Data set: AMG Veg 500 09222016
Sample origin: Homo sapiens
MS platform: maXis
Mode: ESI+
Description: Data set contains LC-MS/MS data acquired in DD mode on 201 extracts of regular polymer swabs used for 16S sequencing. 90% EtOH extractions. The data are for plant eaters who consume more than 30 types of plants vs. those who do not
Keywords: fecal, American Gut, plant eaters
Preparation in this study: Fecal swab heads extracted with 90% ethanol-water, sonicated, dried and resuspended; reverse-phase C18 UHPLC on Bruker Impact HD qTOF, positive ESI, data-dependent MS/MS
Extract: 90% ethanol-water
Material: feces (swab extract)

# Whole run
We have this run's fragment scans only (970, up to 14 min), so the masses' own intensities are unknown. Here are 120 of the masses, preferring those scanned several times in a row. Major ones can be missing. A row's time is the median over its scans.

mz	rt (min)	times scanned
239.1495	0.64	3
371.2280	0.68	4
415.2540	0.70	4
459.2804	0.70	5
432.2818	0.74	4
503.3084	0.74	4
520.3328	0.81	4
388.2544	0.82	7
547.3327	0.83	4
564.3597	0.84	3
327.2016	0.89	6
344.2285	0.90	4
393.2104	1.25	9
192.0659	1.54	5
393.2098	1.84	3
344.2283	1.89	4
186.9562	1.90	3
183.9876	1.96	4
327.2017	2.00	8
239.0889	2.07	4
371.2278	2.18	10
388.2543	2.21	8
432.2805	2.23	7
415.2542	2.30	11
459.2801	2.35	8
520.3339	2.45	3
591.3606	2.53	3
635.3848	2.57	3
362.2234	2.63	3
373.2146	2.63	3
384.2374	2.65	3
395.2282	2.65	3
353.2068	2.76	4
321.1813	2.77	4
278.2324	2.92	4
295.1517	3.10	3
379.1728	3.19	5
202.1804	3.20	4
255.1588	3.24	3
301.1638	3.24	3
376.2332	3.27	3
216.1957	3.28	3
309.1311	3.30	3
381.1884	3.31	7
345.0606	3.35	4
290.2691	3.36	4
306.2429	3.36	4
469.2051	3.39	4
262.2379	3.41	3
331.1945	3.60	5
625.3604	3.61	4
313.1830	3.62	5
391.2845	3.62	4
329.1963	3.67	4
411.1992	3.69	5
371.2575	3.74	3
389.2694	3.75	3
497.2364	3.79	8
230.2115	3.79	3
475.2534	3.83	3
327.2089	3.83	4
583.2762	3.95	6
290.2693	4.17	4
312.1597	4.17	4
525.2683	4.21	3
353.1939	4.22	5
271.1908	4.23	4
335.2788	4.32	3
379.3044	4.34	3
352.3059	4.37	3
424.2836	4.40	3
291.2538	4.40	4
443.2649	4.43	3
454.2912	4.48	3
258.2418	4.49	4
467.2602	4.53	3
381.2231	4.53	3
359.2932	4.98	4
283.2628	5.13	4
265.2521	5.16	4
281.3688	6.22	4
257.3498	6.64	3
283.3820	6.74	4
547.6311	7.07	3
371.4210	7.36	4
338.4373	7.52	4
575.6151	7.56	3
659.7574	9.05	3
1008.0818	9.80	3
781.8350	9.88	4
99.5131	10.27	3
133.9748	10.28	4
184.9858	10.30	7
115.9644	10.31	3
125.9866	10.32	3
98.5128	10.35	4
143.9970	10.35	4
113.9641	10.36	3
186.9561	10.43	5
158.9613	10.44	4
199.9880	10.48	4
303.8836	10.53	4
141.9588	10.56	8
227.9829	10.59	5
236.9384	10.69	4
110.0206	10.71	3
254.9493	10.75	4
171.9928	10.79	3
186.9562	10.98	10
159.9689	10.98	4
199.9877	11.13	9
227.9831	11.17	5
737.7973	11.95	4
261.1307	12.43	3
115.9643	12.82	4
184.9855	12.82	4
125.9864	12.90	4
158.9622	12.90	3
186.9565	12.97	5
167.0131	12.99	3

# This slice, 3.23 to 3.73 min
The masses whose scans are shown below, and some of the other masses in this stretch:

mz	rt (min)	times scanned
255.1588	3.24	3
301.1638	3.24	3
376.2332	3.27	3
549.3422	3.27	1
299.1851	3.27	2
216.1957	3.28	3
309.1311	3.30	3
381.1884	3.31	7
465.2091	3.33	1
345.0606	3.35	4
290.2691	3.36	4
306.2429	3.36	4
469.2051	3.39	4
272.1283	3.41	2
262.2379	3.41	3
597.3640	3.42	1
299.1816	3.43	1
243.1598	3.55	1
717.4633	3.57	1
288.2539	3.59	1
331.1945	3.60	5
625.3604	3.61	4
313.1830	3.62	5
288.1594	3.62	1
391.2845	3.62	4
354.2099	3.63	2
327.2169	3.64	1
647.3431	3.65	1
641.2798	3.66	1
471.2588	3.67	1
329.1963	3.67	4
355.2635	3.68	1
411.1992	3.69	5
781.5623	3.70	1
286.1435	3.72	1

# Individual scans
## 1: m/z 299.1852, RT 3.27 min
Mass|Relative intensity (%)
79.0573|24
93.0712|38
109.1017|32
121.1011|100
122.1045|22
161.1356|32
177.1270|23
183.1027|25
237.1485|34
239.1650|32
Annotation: Losses from the precursor: C2H4O2 to 239.1650. Small ions: 121.1011 C9H13+, 109.1017 C8H13+.

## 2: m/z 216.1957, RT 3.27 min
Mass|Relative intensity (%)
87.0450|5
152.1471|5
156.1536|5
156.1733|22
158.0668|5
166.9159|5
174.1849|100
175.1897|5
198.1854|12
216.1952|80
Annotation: C12H26NO2+; most likely C12H25NO2 as [M+H]+. No structure assigned. A better scan would help confirm this.
Peak assignments:
216.1952 C12H26NO2+ (precursor)
198.1854 C12H24NO+ (loss of H2O)
174.1849 C10H24NO+ (loss of C2H2O)

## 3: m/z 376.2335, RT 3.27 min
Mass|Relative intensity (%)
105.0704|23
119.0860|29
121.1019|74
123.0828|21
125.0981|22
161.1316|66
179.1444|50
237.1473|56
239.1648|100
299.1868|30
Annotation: C18H34NO7+; most likely C18H30O7 as [M+NH4]+. No structure assigned. A better scan would help confirm this.
Peak assignments:
239.1648 C14H23O3+ (loss of C4H11NO4)
161.1316 C12H17+
121.1019 C9H13+
119.0860 C9H11+
105.0704 C8H9+

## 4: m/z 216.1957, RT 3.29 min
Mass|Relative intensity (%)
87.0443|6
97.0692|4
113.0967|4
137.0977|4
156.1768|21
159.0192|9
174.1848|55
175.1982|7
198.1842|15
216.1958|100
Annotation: C12H26NO2+; most likely C12H25NO2 as [M+H]+. No structure assigned. Likely class: Carboxylic acids and derivatives. A better scan would help confirm this.
Candidates for C12H25NO2 [M+H]+, with the chance of each:
CCCCCCCCN(CCO)C(C)=O (in silico), p=0.18
something else, p=0.82
Peak assignments:
216.1958 C12H26NO2+ (precursor)
198.1842 C12H24NO+ (loss of H2O)
174.1848 C10H24NO+ (loss of C2H2O)
113.0967 C7H13O+ (loss of C5H13NO)
87.0443 C4H7O2+ (loss of C8H19N)

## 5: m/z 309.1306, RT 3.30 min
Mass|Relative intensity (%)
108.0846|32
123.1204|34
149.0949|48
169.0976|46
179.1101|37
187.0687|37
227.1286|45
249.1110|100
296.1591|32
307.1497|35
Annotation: Unassigned.

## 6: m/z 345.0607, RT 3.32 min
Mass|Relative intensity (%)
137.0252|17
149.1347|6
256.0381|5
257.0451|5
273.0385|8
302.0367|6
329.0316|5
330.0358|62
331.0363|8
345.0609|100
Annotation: Composition C17H13O8+; not identified further. A better scan would help confirm this.
Candidates for C17H12O8 [M+H]+, with the chance of each:
COc1cc2c(=O)oc3c(OC)c(O)cc4c(=O)oc(c1OC)c2c34, p=0.22
5,3',4'-Trihydroxy-3-methoxy-6,7-methylenedioxyflavone, COc1c(-c2ccc(O)c(O)c2)oc2cc3c(c(O)c2c1=O)OCO3, p=0.05
something else, p=0.73
Peak assignments:
345.0609 C17H13O8+ (precursor)
330.0358 C16H10O8+•
273.0385 C14H9O6+ (loss of C3H4O2)
257.0451 C14H9O5+ (loss of C3H4O3)

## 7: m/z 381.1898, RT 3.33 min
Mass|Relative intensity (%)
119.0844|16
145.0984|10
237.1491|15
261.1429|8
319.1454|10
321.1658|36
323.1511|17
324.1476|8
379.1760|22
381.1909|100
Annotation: Comes out with scan 3, and together they fit one molecule, C18H30O7, as [M+NH4]+ there and [M+Na]+ here. From this scan alone: Small ions: 119.0844 C9H11+.

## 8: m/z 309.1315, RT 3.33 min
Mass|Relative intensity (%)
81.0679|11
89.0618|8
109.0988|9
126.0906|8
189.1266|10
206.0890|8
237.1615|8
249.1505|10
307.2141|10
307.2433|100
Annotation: Tentative composition C14H22NaO6+. A better scan would help confirm this. Much of the strong signal is not assigned to this ion.

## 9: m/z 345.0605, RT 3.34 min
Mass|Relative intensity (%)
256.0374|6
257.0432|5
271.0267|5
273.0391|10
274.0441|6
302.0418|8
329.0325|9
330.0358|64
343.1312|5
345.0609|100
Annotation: C17H13O8+; most likely C17H12O8 as [M+H]+. No structure assigned.
Candidates for C17H12O8 [M+H]+, with the chance of each:
5,3',4'-Trihydroxy-3-methoxy-6,7-methylenedioxyflavone, COc1c(-c2ccc(O)c(O)c2)oc2cc3c(c(O)c2c1=O)OCO3, p=0.04
COc1cc2c(=O)oc3c(OC)c(O)cc4c(=O)oc(c1OC)c2c34, p=0.04
COc1c(-c2ccc(O)c(O)c2)oc2c3oc(c3O)c(OC)c2c1=O, p=0.04
something else, p=0.88
Peak assignments:
345.0609 C17H13O8+ (precursor)
330.0358 C16H10O8+•
302.0418 C15H10O7+•
273.0391 C14H9O6+ (loss of C3H4O2)
257.0432 C14H9O5+ (loss of C3H4O3)

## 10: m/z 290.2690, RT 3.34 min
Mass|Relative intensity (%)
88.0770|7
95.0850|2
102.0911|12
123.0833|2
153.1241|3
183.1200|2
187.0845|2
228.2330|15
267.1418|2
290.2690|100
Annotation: Tentative composition C16H36NO3+.

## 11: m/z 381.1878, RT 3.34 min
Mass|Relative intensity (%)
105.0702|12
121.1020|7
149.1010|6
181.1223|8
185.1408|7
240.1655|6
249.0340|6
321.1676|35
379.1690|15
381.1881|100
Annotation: Elutes with scan 3, and together they fit one molecule, C18H30O7, as [M+NH4]+ there and [M+Na]+ here. So this ion is probably C18H30NaO7+.

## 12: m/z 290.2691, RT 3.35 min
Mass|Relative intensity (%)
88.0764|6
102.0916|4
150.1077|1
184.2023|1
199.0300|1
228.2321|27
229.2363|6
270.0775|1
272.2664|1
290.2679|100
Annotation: Tentative composition C16H36NO3+. A better scan would help confirm this.
Peak assignments:
290.2679 C16H36NO3+ (precursor)
228.2321 C14H30NO+ (loss of C2H6O2)
102.0916 C5H12NO+ (loss of C11H24O2)
88.0764 C4H10NO+

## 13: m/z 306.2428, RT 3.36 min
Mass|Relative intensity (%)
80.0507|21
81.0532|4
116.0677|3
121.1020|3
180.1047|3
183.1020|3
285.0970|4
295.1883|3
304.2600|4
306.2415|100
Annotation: Tentative composition C19H32NO2+. A better scan would help confirm this.

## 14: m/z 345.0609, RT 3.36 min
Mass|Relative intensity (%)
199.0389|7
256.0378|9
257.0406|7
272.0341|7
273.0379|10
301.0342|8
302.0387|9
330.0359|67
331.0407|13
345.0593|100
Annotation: Composition C17H13O8+; not identified further. A better scan would help confirm this.
Candidates for C17H12O8 [M+H]+, with the chance of each:
COc1cc2c(=O)oc3c(OC)c(O)cc4c(=O)oc(c1OC)c2c34, p=0.22
5,3',4'-Trihydroxy-3-methoxy-6,7-methylenedioxyflavone, COc1c(-c2ccc(O)c(O)c2)oc2cc3c(c(O)c2c1=O)OCO3, p=0.05
something else, p=0.73
Peak assignments:
345.0593 C17H13O8+ (precursor)
330.0359 C16H10O8+•
301.0342 C15H9O7+ (loss of C2H4O)
273.0379 C14H9O6+ (loss of C3H4O2)
199.0389 C12H7O3+ (loss of C5H6O5)

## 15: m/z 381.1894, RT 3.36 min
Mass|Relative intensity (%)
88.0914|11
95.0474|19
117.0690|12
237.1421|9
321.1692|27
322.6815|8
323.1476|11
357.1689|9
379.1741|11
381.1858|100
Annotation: Elutes with scan 3, and the two masses fit one molecule, C18H30O7, as [M+NH4]+ there and [M+Na]+ here. The ion is then C18H30NaO7+.

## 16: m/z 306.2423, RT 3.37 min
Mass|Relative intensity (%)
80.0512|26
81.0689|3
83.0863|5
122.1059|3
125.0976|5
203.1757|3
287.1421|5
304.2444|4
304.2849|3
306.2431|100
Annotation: Tentative composition C19H32NO2+.

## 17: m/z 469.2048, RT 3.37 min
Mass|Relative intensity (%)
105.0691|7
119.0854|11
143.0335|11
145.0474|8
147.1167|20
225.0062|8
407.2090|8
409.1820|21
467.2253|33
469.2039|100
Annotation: Losses from the precursor: C2H4O2 to 409.1820. Small ions: 147.1167 C11H15+, 119.0854 C9H11+, 105.0691 C8H9+.

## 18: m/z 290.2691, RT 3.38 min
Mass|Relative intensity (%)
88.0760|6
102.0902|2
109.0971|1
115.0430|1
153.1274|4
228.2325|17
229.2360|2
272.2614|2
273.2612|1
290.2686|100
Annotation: C16H36NO3+; most likely C16H35NO3 as [M+H]+. No structure assigned. A better scan would help confirm this.
Candidates for C16H35NO3 [M+H]+, with the chance of each:
N,N-bis(2-hydroxyethyl)dodecan-1-amine oxide, CCCCCCCCCCCC[N+]([O-])(CCO)CCO, p=0.21
2-[decyl-[2-(2-hydroxyethoxy)ethyl]amino]ethanol, CCCCCCCCCCN(CCO)CCOCCO, p=0.19
1-[bis(2-hydroxyethyl)amino]dodecan-2-ol, CCCCCCCCCCC(O)CN(CCO)CCO, p=0.04
something else, p=0.56
Peak assignments:
290.2686 C16H36NO3+ (precursor)
228.2325 C14H30NO+ (loss of C2H6O2)
153.1274 C10H17O+
102.0902 C5H12NO+ (loss of C11H24O2)
88.0760 C4H10NO+

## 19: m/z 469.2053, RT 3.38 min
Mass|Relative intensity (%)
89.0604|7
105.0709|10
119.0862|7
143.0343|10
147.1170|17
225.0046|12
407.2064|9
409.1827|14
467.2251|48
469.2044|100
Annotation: Tentative composition C21H34NaO10+. This ion alone may not settle the call.

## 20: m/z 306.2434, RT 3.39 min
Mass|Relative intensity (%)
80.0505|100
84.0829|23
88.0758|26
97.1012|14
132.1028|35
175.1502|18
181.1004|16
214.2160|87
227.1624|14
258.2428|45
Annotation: Tentative composition C19H32NO2+. A better scan would help confirm this.

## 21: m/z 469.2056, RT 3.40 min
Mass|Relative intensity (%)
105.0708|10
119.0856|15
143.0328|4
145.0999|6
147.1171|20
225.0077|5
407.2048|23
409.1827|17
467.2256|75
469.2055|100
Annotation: Losses from the precursor: C2H4O2 to 409.1827. Small ions: 147.1171 C11H15+, 119.0856 C9H11+.

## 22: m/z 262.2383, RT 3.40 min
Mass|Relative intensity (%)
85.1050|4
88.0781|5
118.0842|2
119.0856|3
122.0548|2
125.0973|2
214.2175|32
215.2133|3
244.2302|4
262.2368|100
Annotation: Tentative composition C14H32NO3+. A better scan would help confirm this.

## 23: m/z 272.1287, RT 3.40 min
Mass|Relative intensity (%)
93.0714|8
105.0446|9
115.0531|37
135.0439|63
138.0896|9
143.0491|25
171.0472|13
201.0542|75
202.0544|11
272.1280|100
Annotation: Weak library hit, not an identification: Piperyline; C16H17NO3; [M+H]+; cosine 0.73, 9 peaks. Candidate ion formulas, none certain: C16H18NO3+, score 0.82. If right, neutral C16H17NO3, [M+H]+. If C16H18NO3+: assigned product ions: 201.0542 C12H9O3+, 143.0491 C10H7O+, 135.0439 C8H7O2+, 115.0531 C9H7+.

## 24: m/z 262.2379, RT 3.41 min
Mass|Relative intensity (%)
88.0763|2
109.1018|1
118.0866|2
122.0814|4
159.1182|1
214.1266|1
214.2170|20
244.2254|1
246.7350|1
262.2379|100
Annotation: C14H32NO3+; most likely C14H31NO3 as [M+H]+. No structure assigned.
Candidates for C14H31NO3 [M+H]+, with the chance of each:
N,N-bis(2-hydroxyethyl)decan-1-amine oxide, CCCCCCCCCC[N+]([O-])(CCO)CCO, p=0.35
something else, p=0.65
Peak assignments:
262.2379 C14H32NO3+ (precursor)
244.2254 C14H30NO2+ (loss of H2O)
214.2170 C13H28NO+ (loss of CH4O2)
122.0814 C4H12NO3+ (loss of C10H20)
118.0866 C5H12NO2+ (loss of C9H20O)
109.1018 C8H13+
88.0763 C4H10NO+ (loss of C10H22O2)

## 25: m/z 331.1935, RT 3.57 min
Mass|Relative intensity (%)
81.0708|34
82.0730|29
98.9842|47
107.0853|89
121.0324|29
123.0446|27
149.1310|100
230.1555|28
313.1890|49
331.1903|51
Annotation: Small ions: 123.0446 C7H7O2+, 107.0853 C8H11+.

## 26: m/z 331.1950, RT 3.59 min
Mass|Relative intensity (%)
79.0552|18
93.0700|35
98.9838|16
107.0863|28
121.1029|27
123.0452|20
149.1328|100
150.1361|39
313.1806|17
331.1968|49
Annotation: Small ions: 149.1328 C11H17+, 107.0863 C8H11+, 93.0700 C7H9+.

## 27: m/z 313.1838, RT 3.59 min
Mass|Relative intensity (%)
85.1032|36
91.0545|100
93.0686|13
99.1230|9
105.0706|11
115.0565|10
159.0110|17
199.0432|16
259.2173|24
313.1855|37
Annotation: Tentative composition C17H29O3S+.
Peak assignments:
313.1855 C17H29O3S+ (precursor)
159.0110 C6H7O3S+ (loss of C11H22)
115.0565 C6H11S+ (loss of C11H18O3)
105.0706 C8H9+
91.0545 C7H7+

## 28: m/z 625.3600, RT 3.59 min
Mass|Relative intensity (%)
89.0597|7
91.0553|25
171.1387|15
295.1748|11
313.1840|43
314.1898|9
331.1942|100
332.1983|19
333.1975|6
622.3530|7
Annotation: Tentative composition C34H57O6S2+. Likely class: Benzene and substituted derivatives.
Peak assignments:
331.1942 C17H31O4S+
313.1840 C17H29O3S+
295.1748 C14H31O2S2+

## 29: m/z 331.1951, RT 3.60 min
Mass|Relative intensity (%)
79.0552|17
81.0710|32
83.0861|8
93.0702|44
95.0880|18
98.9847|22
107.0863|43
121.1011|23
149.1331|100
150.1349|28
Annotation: Small ions: 149.1331 C11H17+, 121.1011 C9H13+, 93.0702 C7H9+, 83.0861 C6H11+.

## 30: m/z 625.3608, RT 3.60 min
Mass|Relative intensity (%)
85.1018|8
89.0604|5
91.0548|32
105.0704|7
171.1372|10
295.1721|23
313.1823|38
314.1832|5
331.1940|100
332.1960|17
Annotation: Tentative composition C34H57O6S2+. Likely class: Benzene and substituted derivatives.
Peak assignments:
331.1940 C17H31O4S+
313.1823 C17H29O3S+
295.1721 C17H27O2S+
171.1372 C10H19O2+
105.0704 C8H9+
91.0548 C7H7+
85.1018 C6H13+

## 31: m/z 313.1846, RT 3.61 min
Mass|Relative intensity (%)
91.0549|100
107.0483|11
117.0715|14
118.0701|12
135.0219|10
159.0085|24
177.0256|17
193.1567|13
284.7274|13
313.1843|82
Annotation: Small ions: 91.0549 C7H7+. Possible markers: 91.0549 (benzyl or tropylium).

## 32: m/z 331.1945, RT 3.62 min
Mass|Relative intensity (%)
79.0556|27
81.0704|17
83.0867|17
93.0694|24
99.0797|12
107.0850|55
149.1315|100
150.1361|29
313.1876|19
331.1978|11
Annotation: Small ions: 149.1315 C11H17+, 107.0850 C8H11+, 93.0694 C7H9+, 81.0704 C6H9+.

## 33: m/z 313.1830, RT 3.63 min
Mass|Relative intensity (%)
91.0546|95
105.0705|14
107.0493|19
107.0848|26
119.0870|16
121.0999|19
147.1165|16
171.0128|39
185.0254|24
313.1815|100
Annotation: Tentative composition C17H29O3S+.
Peak assignments:
313.1815 C17H29O3S+ (precursor)
185.0254 C8H9O3S+ (loss of C9H20)
147.1165 C11H15+ (loss of C6H14O3S)
107.0848 C8H11+
107.0493 C7H7O+
105.0705 C8H9+
91.0546 C7H7+

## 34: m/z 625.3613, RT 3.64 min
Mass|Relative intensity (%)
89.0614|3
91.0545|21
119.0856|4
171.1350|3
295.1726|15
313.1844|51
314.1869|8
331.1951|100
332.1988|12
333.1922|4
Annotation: Tentative composition C34H57O6S2+. Likely class: Benzene and substituted derivatives.
Peak assignments:
333.1922 C17H33O2S2+
331.1951 C17H31O4S+
313.1844 C17H29O3S+
295.1726 C17H27O2S+
91.0545 C7H7+

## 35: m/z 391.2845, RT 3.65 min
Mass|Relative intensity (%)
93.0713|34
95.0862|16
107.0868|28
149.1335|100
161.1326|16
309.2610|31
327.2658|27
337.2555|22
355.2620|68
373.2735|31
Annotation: Composition C24H39O4+; not identified further. A better scan would help confirm this.

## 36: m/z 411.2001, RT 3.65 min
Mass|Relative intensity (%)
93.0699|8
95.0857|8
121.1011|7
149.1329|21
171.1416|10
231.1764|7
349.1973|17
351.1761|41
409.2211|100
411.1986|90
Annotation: C19H32NaO8+; most likely C19H32O8 as [M+Na]+. No structure assigned.

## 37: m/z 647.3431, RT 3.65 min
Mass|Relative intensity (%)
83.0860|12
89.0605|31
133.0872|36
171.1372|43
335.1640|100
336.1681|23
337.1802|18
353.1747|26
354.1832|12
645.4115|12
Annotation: Tentative composition C34H56NaO6S2+. This ion alone may not settle the call.
Peak assignments:
171.1372 C10H19O2+
83.0860 C6H11+

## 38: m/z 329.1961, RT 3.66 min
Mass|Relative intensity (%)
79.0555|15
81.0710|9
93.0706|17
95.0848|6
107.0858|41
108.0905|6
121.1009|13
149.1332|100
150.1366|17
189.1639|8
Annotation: C17H29O6+; most likely C17H28O6 as [M+H]+. No structure assigned. Likely class: Carboxylic acids and derivatives.
Peak assignments:
189.1639 C14H21+ (loss of C3H8O6)
149.1332 C11H17+ (loss of C6H12O6)
121.1009 C9H13+
107.0858 C8H11+
95.0848 C7H11+
93.0706 C7H9+

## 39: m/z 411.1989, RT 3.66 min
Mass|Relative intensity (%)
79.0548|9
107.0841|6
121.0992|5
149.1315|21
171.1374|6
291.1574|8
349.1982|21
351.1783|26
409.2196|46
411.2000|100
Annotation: C19H32NaO8+; most likely C19H32O8 as [M+Na]+. No structure assigned.
Peak assignments:
411.2000 C19H32NaO8+ (precursor)
351.1783 C17H28NaO6+ (loss of C2H4O2)
349.1982 C18H30NaO5+ (loss of CH2O3)
171.1374 C10H19O2+
149.1315 C11H17+
79.0548 C6H7+

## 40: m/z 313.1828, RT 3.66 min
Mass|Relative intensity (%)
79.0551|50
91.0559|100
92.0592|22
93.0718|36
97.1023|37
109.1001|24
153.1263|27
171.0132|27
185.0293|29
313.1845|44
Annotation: Small ions: 109.1001 C8H13+.

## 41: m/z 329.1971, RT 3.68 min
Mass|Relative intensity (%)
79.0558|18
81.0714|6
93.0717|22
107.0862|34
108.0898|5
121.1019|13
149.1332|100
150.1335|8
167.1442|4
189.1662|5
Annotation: C17H29O6+; most likely C17H28O6 as [M+H]+. No structure assigned. A better scan would help confirm this.
Peak assignments:
149.1332 C11H17+ (loss of C6H12O6)
107.0862 C8H11+

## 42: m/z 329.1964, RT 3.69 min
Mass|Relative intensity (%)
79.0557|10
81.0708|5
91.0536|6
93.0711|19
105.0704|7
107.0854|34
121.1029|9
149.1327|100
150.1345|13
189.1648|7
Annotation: C17H29O6+; most likely C17H28O6 as [M+H]+. No structure assigned. A better scan would help confirm this.
Peak assignments:
149.1327 C11H17+ (loss of C6H12O6)
107.0854 C8H11+
105.0704 C8H9+
91.0536 C7H7+

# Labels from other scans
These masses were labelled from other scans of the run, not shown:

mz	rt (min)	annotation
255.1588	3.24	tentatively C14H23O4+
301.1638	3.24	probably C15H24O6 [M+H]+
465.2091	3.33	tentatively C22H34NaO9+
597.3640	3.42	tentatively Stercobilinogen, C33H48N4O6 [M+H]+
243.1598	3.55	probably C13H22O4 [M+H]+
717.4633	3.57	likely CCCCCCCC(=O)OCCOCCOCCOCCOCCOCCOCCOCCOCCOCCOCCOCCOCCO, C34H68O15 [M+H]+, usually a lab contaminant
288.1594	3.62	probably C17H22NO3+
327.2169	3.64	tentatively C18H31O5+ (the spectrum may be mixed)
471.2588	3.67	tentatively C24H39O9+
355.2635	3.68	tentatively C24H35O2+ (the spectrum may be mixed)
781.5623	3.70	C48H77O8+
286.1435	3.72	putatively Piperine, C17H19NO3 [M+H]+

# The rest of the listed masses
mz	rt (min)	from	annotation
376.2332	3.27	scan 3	probably C18H30O7 [M+NH4]+
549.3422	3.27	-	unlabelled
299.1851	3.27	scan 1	unlabelled
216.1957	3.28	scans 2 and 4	probably C12H25NO2 [M+H]+
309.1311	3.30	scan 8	tentatively C14H22NaO6+ (the spectrum may be mixed)
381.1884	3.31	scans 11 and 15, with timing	probably [M+Na]+ of the molecule that gives 376.2332 (C18H30O7)
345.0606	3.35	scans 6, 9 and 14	probably C17H12O8 [M+H]+
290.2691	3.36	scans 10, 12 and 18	probably C16H35NO3 [M+H]+
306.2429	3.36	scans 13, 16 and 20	tentatively C19H32NO2+
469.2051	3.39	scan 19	tentatively C21H34NaO10+
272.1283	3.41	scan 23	unlabelled
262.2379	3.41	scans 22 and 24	probably C14H31NO3 [M+H]+
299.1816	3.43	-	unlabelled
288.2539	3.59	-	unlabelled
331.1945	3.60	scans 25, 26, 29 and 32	unlabelled
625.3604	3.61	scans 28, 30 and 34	tentatively C34H57O6S2+
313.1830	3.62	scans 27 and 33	tentatively C17H29O3S+
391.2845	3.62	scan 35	probably C24H39O4+
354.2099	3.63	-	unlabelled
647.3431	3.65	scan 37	tentatively C34H56NaO6S2+
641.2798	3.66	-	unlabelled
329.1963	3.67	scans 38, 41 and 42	probably C17H28O6 [M+H]+
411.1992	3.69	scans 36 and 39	probably C19H32O8 [M+Na]+

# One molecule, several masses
- At 3.27 min, 2 masses probably come from one molecule, C18H30O7: 376.2332 [M+NH4]+ and 381.1884 [M+Na]+.